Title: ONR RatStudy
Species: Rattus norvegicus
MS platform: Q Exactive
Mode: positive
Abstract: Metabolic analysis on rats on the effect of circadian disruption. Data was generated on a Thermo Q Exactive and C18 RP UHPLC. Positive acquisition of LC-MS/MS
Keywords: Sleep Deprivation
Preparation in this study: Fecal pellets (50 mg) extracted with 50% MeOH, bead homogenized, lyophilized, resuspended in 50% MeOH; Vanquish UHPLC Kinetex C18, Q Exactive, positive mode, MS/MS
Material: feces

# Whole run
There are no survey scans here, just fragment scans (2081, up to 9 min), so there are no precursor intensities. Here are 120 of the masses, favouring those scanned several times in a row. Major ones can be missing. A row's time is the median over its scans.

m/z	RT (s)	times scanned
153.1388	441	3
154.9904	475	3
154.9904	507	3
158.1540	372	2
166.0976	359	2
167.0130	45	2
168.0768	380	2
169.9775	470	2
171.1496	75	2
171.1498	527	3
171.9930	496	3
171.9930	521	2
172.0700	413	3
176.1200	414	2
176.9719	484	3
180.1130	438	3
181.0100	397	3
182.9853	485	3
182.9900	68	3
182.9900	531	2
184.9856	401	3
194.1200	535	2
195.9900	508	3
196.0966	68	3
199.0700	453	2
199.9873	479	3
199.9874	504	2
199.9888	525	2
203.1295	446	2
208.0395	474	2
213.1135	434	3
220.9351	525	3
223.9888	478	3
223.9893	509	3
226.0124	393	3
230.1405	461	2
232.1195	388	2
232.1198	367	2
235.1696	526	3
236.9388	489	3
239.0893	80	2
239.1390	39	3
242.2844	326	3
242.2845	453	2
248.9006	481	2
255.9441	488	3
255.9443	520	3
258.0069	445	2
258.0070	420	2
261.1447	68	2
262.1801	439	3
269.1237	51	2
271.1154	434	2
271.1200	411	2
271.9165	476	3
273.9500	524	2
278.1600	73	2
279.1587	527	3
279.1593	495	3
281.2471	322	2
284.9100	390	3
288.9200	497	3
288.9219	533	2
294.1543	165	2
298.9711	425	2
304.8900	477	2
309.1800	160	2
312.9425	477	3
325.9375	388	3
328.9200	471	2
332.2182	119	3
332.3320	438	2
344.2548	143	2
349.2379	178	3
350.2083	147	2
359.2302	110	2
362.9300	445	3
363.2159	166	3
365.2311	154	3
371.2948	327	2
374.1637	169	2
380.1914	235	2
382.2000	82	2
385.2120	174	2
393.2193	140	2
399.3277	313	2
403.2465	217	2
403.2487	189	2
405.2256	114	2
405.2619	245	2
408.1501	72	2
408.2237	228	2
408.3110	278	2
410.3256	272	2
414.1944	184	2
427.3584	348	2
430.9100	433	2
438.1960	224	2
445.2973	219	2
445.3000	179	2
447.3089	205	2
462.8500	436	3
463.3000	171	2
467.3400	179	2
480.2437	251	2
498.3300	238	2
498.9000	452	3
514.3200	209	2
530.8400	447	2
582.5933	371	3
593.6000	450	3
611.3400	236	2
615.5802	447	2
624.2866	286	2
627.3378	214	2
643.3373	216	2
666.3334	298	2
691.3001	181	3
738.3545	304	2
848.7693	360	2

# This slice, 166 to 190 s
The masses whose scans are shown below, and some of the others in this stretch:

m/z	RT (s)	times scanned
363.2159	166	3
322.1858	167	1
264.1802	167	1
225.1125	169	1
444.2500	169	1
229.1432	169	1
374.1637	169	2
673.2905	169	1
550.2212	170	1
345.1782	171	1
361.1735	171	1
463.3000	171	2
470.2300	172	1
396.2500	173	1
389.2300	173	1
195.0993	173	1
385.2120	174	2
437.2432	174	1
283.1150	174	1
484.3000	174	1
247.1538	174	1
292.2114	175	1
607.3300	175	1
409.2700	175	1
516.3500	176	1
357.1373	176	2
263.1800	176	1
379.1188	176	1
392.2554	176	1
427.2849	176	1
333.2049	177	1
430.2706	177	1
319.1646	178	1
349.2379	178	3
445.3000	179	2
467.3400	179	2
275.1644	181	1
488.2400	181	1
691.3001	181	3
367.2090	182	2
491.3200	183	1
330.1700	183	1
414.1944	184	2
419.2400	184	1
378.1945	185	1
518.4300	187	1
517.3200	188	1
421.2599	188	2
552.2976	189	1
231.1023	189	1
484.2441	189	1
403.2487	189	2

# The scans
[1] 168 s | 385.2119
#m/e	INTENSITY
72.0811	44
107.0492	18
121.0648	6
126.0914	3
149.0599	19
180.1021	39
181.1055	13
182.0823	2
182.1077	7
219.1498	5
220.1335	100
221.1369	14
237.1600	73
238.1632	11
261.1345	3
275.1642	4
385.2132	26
Ion formula C22H29N2O4+; adduct and structure open.
Peak assignments:
72.0811 C4H10N+
107.0492 C7H7O+
121.0648 C8H9O+
149.0599 C9H9O2+
180.1021 C10H14NO2+
219.1498 C13H19N2O+
220.1335 C13H18NO2+
237.1600 C13H21N2O2+
385.2132 C22H29N2O4+ (precursor)

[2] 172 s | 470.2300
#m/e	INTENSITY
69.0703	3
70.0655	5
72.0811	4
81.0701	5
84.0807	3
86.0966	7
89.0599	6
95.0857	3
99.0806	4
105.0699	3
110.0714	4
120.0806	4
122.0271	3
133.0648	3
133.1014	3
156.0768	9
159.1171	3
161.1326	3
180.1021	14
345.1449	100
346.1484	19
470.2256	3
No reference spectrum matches. Formula: undetermined. Fragments with one fitting formula: 89.0599 C4H9O2+, 86.0966 C5H12N+.

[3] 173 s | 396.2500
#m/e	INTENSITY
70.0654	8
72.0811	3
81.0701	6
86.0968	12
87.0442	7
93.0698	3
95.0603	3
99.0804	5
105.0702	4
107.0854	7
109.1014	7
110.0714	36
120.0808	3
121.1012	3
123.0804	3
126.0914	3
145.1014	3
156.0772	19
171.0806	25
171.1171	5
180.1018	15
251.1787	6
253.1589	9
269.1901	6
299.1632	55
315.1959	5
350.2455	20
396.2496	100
C20H34N3O5+; most likely C20H33N3O5 as [M+H]+. No structure assigned.
Structure candidates for C20H33N3O5 [M+H]+, most likely first:
O=C(O)CCCCCCCCCCCCC(=O)NC(Cc1cnc[nH]1)C(=O)O (in silico), p=0.13
CCCCCCCCCCOC(=O)CCC(=O)NC(Cc1cnc[nH]1)C(=O)O (in silico), p=0.03
something else, p=0.84
Peak assignments:
70.0654 C4H8N+
72.0811 C4H10N+
81.0701 C6H9+
86.0968 C5H12N+
87.0442 C4H7O2+
93.0698 C7H9+
95.0603 C5H7N2+
99.0804 C6H11O+
105.0702 C8H9+
107.0854 C8H11+
109.1014 C8H13+
110.0714 C5H8N3+
120.0808 C8H10N+
121.1012 C9H13+
123.0804 C8H11O+
126.0914 C7H12NO+
145.1014 C11H13+
156.0772 C6H10N3O2+
171.0806 C12H11O+
171.1171 C13H15+
180.1018 C10H14NO2+
251.1787 C19H23+
253.1589 C18H21O+
269.1901 C19H25O+
350.2455 C19H32N3O3+ (CH2O2 lost)
396.2496 C20H34N3O5+ (precursor)

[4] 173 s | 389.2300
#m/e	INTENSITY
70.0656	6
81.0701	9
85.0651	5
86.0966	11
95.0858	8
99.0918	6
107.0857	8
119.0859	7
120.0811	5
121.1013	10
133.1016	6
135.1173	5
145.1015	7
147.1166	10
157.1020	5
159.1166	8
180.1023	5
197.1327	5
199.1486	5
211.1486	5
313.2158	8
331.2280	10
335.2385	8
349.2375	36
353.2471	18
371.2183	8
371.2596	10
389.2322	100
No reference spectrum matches. Formula: undetermined. Neutral losses: H2O to 371.2183. Fragments with one fitting formula: 159.1166 C12H15+, 157.1020 C12H13+, 147.1166 C11H15+, 145.1015 C11H13+, 135.1173 C10H15+, 133.1016 C10H13+, 121.1013 C9H13+, 120.0811 C8H10N+, 119.0859 C9H11+, 107.0857 C8H11+, 99.0918 C5H11N2+, 95.0858 C7H11+, 86.0966 C5H12N+, 85.0651 C5H9O+, 81.0701 C6H9+, 70.0656 C4H8N+. Commonly read as 86.0966 (leucine or isoleucine immonium), 70.0656 (proline immonium), though other structures fit.

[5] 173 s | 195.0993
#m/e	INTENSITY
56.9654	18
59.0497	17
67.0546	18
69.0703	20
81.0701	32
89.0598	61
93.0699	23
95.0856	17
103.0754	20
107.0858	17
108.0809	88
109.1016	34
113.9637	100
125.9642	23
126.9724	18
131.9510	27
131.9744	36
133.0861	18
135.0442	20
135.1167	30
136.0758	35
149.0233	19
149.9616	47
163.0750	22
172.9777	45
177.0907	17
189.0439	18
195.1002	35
Best ion formula, uncertain: C9H16NaO3+. This spectrum alone may not be enough to confirm it. Some main peaks are unassigned, so the spectrum may be mixed.

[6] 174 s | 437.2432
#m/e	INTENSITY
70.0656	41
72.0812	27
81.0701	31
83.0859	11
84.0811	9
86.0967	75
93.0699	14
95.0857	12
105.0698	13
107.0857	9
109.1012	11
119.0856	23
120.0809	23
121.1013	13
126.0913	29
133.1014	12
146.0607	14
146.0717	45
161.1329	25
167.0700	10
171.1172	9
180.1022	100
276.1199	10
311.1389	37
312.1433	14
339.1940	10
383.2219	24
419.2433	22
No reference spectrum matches. Formula: undetermined. Fragments with one fitting formula: 171.1172 C13H15+, 161.1329 C12H17+, 133.1014 C10H13+, 121.1013 C9H13+, 120.0809 C8H10N+, 119.0856 C9H11+, 109.1012 C8H13+, 107.0857 C8H11+, 105.0698 C8H9+, 95.0857 C7H11+, 93.0699 C7H9+, 86.0967 C5H12N+, 84.0811 C5H10N+, 83.0859 C6H11+, 81.0701 C6H9+, 72.0812 C4H10N+, 70.0656 C4H8N+. Commonly read as 120.0809 (phenylalanine immonium), 86.0967 (leucine or isoleucine immonium), 70.0656 (proline immonium), though other structures fit.

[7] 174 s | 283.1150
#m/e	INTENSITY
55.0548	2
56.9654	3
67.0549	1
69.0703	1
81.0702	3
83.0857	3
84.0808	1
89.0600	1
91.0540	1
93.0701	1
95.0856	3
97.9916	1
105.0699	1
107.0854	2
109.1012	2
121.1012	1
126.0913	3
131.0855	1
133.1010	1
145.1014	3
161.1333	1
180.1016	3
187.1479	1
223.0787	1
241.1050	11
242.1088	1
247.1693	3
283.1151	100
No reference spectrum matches. Formula: undetermined. Neutral losses: C2H2O to 241.1050. Fragments with one fitting formula: 145.1014 C11H13+, 133.1010 C10H13+, 131.0855 C10H11+, 121.1012 C9H13+, 109.1012 C8H13+, 107.0854 C8H11+, 105.0699 C8H9+, 95.0856 C7H11+, 93.0701 C7H9+, 91.0540 C7H7+, 89.0600 C4H9O2+, 84.0808 C5H10N+, 83.0857 C6H11+, 81.0702 C6H9+, 69.0703 C5H9+, 67.0549 C5H7+, 55.0548 C4H7+.

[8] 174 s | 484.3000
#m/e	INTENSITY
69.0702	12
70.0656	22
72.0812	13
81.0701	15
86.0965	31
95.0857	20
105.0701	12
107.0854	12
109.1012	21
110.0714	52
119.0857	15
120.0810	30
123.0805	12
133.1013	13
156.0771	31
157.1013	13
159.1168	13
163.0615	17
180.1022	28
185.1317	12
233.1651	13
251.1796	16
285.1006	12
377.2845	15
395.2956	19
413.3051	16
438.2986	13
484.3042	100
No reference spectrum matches. Tentative formulas, best first: C28H42N3O2S+, score 0.09. Fragments with one fitting formula: 159.1168 C12H15+, 157.1013 C12H13+, 133.1013 C10H13+, 120.0810 C8H10N+, 119.0857 C9H11+, 109.1012 C8H13+, 107.0854 C8H11+, 105.0701 C8H9+, 95.0857 C7H11+, 86.0965 C5H12N+, 81.0701 C6H9+, 72.0812 C4H10N+, 70.0656 C4H8N+, 69.0702 C5H9+. Commonly read as 120.0810 (phenylalanine immonium), 86.0965 (leucine or isoleucine immonium), 70.0656 (proline immonium), though other structures fit.

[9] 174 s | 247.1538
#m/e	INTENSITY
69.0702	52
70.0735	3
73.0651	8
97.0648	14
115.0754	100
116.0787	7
C12H23O5+; most likely C12H22O5 as [M+H]+. No structure assigned.
Peak assignments:
69.0702 C5H9+
73.0651 C4H9O+
97.0648 C6H9O+
115.0754 C6H11O2+

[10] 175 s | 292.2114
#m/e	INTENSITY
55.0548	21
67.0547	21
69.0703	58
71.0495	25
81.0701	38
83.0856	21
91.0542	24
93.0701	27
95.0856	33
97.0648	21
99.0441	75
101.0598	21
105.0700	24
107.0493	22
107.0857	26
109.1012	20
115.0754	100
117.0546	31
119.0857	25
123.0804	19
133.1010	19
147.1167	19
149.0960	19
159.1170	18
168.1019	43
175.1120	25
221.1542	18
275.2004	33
A weak lead: FA 14:1;O3, C14H26O5, [M+NH4]+. A better scan would help confirm this.
Peak assignments:
55.0548 C4H7+
67.0547 C5H7+
69.0703 C5H9+
71.0495 C4H7O+
81.0701 C6H9+
83.0856 C6H11+
91.0542 C7H7+
93.0701 C7H9+
95.0856 C7H11+
97.0648 C6H9O+
99.0441 C5H7O2+
101.0598 C5H9O2+
105.0700 C8H9+
107.0493 C7H7O+
107.0857 C8H11+
109.1012 C8H13+
115.0754 C6H11O2+
117.0546 C5H9O3+
119.0857 C9H11+
123.0804 C8H11O+
133.1010 C10H13+
147.1167 C11H15+
149.0960 C10H13O+
159.1170 C12H15+
175.1120 C12H15O+
221.1542 C14H21O2+

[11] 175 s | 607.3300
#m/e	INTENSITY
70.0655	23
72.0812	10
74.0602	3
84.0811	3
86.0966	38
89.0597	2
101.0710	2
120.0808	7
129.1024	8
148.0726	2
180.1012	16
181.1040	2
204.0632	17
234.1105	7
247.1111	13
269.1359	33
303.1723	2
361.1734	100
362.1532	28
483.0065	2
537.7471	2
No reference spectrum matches. Formula: undetermined. Fragments with one fitting formula: 120.0808 C8H10N+, 86.0966 C5H12N+, 72.0812 C4H10N+, 70.0655 C4H8N+. Commonly read as 86.0966 (leucine or isoleucine immonium), 70.0655 (proline immonium), though other structures fit.

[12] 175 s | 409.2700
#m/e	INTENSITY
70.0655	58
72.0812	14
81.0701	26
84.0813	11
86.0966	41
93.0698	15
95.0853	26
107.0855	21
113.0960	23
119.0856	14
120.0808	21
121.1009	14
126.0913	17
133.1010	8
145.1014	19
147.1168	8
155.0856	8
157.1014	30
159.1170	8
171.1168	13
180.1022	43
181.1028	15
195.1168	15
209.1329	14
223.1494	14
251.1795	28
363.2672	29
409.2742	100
Precursor ion composition C22H37N2O5+; no structure assigned.
Peak assignments:
70.0655 C4H8N+
72.0812 C4H10N+
81.0701 C6H9+
84.0813 C5H10N+
86.0966 C5H12N+
93.0698 C7H9+
95.0853 C7H11+
107.0855 C8H11+
113.0960 C7H13O+
119.0856 C9H11+
120.0808 C8H10N+
121.1009 C9H13+
126.0913 C7H12NO+
133.1010 C10H13+
145.1014 C11H13+
147.1168 C11H15+
155.0856 C12H11+
157.1014 C12H13+
159.1170 C12H15+
171.1168 C13H15+
180.1022 C10H14NO2+
195.1168 C15H15+
209.1329 C16H17+
223.1494 C17H19+
251.1795 C19H23+
409.2742 C22H37N2O5+ (precursor)

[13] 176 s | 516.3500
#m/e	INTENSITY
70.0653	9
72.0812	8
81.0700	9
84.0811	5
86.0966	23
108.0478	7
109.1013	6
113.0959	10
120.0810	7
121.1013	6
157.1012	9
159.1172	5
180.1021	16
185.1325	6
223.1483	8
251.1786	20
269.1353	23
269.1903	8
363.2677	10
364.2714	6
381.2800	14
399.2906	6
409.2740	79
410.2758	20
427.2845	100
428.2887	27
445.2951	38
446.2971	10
Ion formula C27H50NO8+; adduct and structure open.
Peak assignments:
81.0700 C6H9+
109.1013 C8H13+
113.0959 C7H13O+
121.1013 C9H13+
157.1012 C12H13+
159.1172 C12H15+
180.1021 C10H14NO2+
185.1325 C14H17+
223.1483 C17H19+
251.1786 C19H23+
269.1903 C19H25O+
364.2714 C18H38NO6+
381.2800 C26H37O2+
399.2906 C26H39O3+
427.2845 C27H39O4+
445.2951 C27H41O5+

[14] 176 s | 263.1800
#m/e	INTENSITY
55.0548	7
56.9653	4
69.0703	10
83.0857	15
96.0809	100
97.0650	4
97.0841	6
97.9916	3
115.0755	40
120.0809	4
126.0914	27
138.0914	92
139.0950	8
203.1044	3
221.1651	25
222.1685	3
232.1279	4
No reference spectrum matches. Formula: undetermined. Fragments with one fitting formula: 83.0857 C6H11+, 69.0703 C5H9+, 55.0548 C4H7+.

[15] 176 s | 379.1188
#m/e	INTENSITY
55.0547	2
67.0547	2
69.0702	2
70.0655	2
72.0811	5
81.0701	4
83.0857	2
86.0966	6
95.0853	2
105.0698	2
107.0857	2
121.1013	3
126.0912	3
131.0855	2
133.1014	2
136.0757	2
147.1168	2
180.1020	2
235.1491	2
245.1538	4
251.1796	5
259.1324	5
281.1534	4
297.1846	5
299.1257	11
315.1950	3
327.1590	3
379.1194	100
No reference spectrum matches. Formula: undetermined. Fragments with one fitting formula: 147.1168 C11H15+, 133.1014 C10H13+, 131.0855 C10H11+, 121.1013 C9H13+, 107.0857 C8H11+, 105.0698 C8H9+, 95.0853 C7H11+, 86.0966 C5H12N+, 83.0857 C6H11+, 81.0701 C6H9+, 72.0811 C4H10N+, 70.0655 C4H8N+, 69.0702 C5H9+, 67.0547 C5H7+, 55.0547 C4H7+. Commonly read as 86.0966 (leucine or isoleucine immonium), 70.0655 (proline immonium), though other structures fit.

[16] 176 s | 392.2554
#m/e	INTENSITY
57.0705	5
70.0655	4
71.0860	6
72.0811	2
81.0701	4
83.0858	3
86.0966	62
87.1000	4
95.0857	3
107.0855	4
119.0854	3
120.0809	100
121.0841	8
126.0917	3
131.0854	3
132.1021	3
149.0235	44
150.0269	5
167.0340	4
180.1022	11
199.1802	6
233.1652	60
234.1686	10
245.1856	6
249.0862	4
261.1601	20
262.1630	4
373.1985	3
C21H34N3O4+; most likely C21H33N3O4 as [M+H]+. No structure assigned.
Structure candidates for C21H33N3O4 [M+H]+, most likely first:
Ile-Phe-Ile, CCC(C)C(N)C(=O)NC(Cc1ccccc1)C(=O)NC(C(=O)O)C(C)CC, p=0.09
Leu-Phe-Ile, CCC(C)C(NC(=O)C(Cc1ccccc1)NC(=O)C(N)CC(C)C)C(=O)O, p=0.07
Leu-Phe-Leu, CC(C)CC(N)C(=O)NC(Cc1ccccc1)C(=O)NC(CC(C)C)C(=O)O, p=0.05
Ile-Phe-Leu, CCC(C)C(N)C(=O)NC(Cc1ccccc1)C(=O)NC(CC(C)C)C(=O)O, p=0.03
something else, p=0.76
Peak assignments:
57.0705 C4H9+
70.0655 C4H8N+
71.0860 C5H11+
81.0701 C6H9+
86.0966 C5H12N+
120.0809 C8H10N+
149.0235 C8H5O3+
167.0340 C8H7O4+
180.1022 C10H14NO2+
199.1802 C11H23N2O+
233.1652 C14H21N2O+
245.1856 C12H25N2O3+
249.0862 C12H13N2O4+
261.1601 C15H21N2O2+

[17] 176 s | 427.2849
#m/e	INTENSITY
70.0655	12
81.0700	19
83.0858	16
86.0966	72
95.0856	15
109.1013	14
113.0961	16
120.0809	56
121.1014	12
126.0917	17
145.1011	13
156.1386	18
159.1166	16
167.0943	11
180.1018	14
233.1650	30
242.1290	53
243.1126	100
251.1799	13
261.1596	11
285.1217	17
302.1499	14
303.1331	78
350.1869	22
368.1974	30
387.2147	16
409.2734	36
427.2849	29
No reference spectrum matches. Formula: undetermined. Neutral losses: H2O to 409.2734. Fragments with one fitting formula: 159.1166 C12H15+, 145.1011 C11H13+, 126.0917 C7H12NO+, 121.1014 C9H13+, 120.0809 C8H10N+, 109.1013 C8H13+, 95.0856 C7H11+, 86.0966 C5H12N+, 83.0858 C6H11+, 81.0700 C6H9+, 70.0655 C4H8N+. Commonly read as 120.0809 (phenylalanine immonium), 86.0966 (leucine or isoleucine immonium), though other structures fit.

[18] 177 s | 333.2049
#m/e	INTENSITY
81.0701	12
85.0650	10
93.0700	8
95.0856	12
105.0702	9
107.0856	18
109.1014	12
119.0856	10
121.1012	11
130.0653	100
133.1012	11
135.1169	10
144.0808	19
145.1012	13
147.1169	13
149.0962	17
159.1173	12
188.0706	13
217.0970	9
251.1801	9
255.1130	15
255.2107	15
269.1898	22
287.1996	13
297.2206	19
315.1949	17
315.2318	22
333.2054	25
C20H29O4+; most likely C20H28O4 as [M+H]+. No structure assigned.
Peak assignments:
81.0701 C6H9+
85.0650 C5H9O+
93.0700 C7H9+
95.0856 C7H11+
105.0702 C8H9+
107.0856 C8H11+
109.1014 C8H13+
119.0856 C9H11+
121.1012 C9H13+
133.1012 C10H13+
135.1169 C10H15+
145.1012 C11H13+
147.1169 C11H15+
149.0962 C10H13O+
159.1173 C12H15+
251.1801 C19H23+
255.2107 C19H27+ (CH2O4 lost)
269.1898 C19H25O+ (CH2O2 + H2O lost)
287.1996 C19H27O2+ (CH2O2 lost)
315.1949 C20H27O3+ (H2O lost)
333.2054 C20H29O4+ (precursor)

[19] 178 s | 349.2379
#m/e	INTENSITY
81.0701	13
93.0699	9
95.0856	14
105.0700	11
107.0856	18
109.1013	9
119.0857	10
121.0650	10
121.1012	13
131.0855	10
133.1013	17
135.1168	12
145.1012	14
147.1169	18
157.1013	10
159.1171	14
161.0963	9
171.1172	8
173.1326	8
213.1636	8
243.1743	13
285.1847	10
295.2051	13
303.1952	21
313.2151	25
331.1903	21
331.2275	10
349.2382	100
Tentatively Alfadolone, CC12CC(=O)C3C(CCC4CC(O)CCC43C)C1CCC2C(=O)CO or a related isomer (C21H32O4, [M+H]+). Likely class: Steroids and steroid derivatives.
Structure candidates, most likely first:
Alfadolone, CC12CC(=O)C3C(CCC4CC(O)CCC43C)C1CCC2C(=O)CO as [M+H]+, p=0.46
CC(=O)C1CCC2C3CCC4CC(O)C(O)CC4(C)C3C(=O)CC12C as [M+H]+, p=0.07
CC(=O)C1(O)CCC2C3CCC4CC(O)CCC4(C)C3C(=O)CC21C as [M+H]+, p=0.06
CC12CCC(O)CC1CCC1C2C(O)CC2(C)C1CCC2(O)C(=O)CO as [M+H-H2O]+, p=0.06
something else, p=0.35
Peak assignments:
81.0701 C6H9+
93.0699 C7H9+
95.0856 C7H11+
105.0700 C8H9+
107.0856 C8H11+
109.1013 C8H13+
119.0857 C9H11+
121.0650 C8H9O+
121.1012 C9H13+
131.0855 C10H11+
133.1013 C10H13+
135.1168 C10H15+
145.1012 C11H13+
147.1169 C11H15+
157.1013 C12H13+
159.1171 C12H15+
161.0963 C11H13O+
171.1172 C13H15+
173.1326 C13H17+
213.1636 C16H21+
243.1743 C17H23O+
285.1847 C19H25O2+
295.2051 C21H27O+ (3 H2O lost)
303.1952 C19H27O3+ (C2H6O lost)
313.2151 C21H29O2+ (2 H2O lost)
331.2275 C21H31O3+ (H2O lost)
349.2382 C21H33O4+ (precursor)

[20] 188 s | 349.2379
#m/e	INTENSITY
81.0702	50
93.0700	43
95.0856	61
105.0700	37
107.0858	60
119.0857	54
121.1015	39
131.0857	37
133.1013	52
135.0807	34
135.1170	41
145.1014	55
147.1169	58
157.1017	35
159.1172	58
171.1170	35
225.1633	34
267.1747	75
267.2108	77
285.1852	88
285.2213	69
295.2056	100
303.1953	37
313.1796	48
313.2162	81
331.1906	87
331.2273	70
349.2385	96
C21H33O4+; most likely C21H32O4 as [M+H]+. No structure assigned.
Structure candidates for C21H32O4 [M+H]+, most likely first:
Alfadolone, CC12CC(=O)C3C(CCC4CC(O)CCC43C)C1CCC2C(=O)CO, p=0.18
CC1(O)OC2OC3CC24C(CCC14)C1CCC2CC(O)CCC2(C)C31, p=0.05
CC1CC2C3CCC4CC(O)CCC4(C)C3C(=O)CC2(C)C1C(=O)O, p=0.05
CC(=O)C1(O)CCC2C3CCC4CC(O)CCC4(C)C3C(=O)CC21C, p=0.05
CC12CC(=O)C3C(CCC4CC(O)CCC43C)C1CCC2CC(=O)O, p=0.04
something else, p=0.63
Peak assignments:
81.0702 C6H9+
93.0700 C7H9+
95.0856 C7H11+
105.0700 C8H9+
107.0858 C8H11+
119.0857 C9H11+
121.1015 C9H13+
131.0857 C10H11+
133.1013 C10H13+
135.0807 C9H11O+
135.1170 C10H15+
145.1014 C11H13+
147.1169 C11H15+
157.1017 C12H13+
159.1172 C12H15+
171.1170 C13H15+
267.1747 C19H23O+
267.2108 C20H27+
285.1852 C19H25O2+
285.2213 C20H29O+ (CH2O2 + H2O lost)
295.2056 C21H27O+ (3 H2O lost)
303.1953 C19H27O3+ (C2H6O lost)
313.2162 C21H29O2+ (2 H2O lost)
331.2273 C21H31O3+ (H2O lost)
349.2385 C21H33O4+ (precursor)

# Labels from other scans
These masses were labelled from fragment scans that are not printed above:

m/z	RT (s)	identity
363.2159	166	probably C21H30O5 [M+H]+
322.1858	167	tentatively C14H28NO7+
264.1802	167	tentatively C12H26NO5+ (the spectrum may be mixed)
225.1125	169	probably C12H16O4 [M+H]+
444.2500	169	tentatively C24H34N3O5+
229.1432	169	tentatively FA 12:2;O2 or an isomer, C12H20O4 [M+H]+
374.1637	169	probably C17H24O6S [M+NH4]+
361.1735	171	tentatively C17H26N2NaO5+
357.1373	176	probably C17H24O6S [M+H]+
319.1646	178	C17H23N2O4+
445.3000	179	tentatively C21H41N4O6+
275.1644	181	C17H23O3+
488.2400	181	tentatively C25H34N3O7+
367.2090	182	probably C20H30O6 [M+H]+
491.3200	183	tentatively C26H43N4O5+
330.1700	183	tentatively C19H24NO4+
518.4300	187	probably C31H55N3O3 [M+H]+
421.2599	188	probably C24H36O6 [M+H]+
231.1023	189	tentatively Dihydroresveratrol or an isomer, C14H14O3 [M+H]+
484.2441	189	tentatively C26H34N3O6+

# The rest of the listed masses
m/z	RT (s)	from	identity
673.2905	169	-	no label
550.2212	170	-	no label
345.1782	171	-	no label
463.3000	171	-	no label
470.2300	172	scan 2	no label
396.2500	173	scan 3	probably C20H33N3O5 [M+H]+
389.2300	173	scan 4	no label
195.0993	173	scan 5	tentatively C9H16NaO3+ (the spectrum may be mixed)
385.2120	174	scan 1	C22H29N2O4+
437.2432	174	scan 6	no label
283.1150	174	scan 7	no label
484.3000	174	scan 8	no label
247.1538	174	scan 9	probably C12H22O5 [M+H]+
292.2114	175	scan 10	tentatively FA 14:1;O3, C14H26O5 [M+NH4]+
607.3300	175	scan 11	no label
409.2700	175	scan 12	C22H37N2O5+
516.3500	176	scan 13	C27H50NO8+
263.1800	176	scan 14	no label
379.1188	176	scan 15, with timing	probably [M+Na]+ of the molecule that gives 357.1373 (C17H24O6S)
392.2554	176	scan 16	probably C21H33N3O4 [M+H]+
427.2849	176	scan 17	no label
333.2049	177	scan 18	probably C20H28O4 [M+H]+
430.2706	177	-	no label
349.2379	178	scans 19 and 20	tentatively Alfadolone or an isomer, C21H32O4 [M+H]+
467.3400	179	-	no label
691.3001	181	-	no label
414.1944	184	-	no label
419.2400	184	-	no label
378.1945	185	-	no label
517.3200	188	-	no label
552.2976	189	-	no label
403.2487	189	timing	probably [M+H-H2O]+ of the molecule that gives 421.2599 (C24H36O6)

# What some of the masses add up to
- At 176 s, 2 masses probably come from one molecule, C17H24O6S: 357.1373 [M+H]+ and 379.1188 [M+Na]+.
- At 188 s, 2 masses probably come from one molecule, C24H36O6: 421.2599 [M+H]+ and 403.2487 [M+H-H2O]+.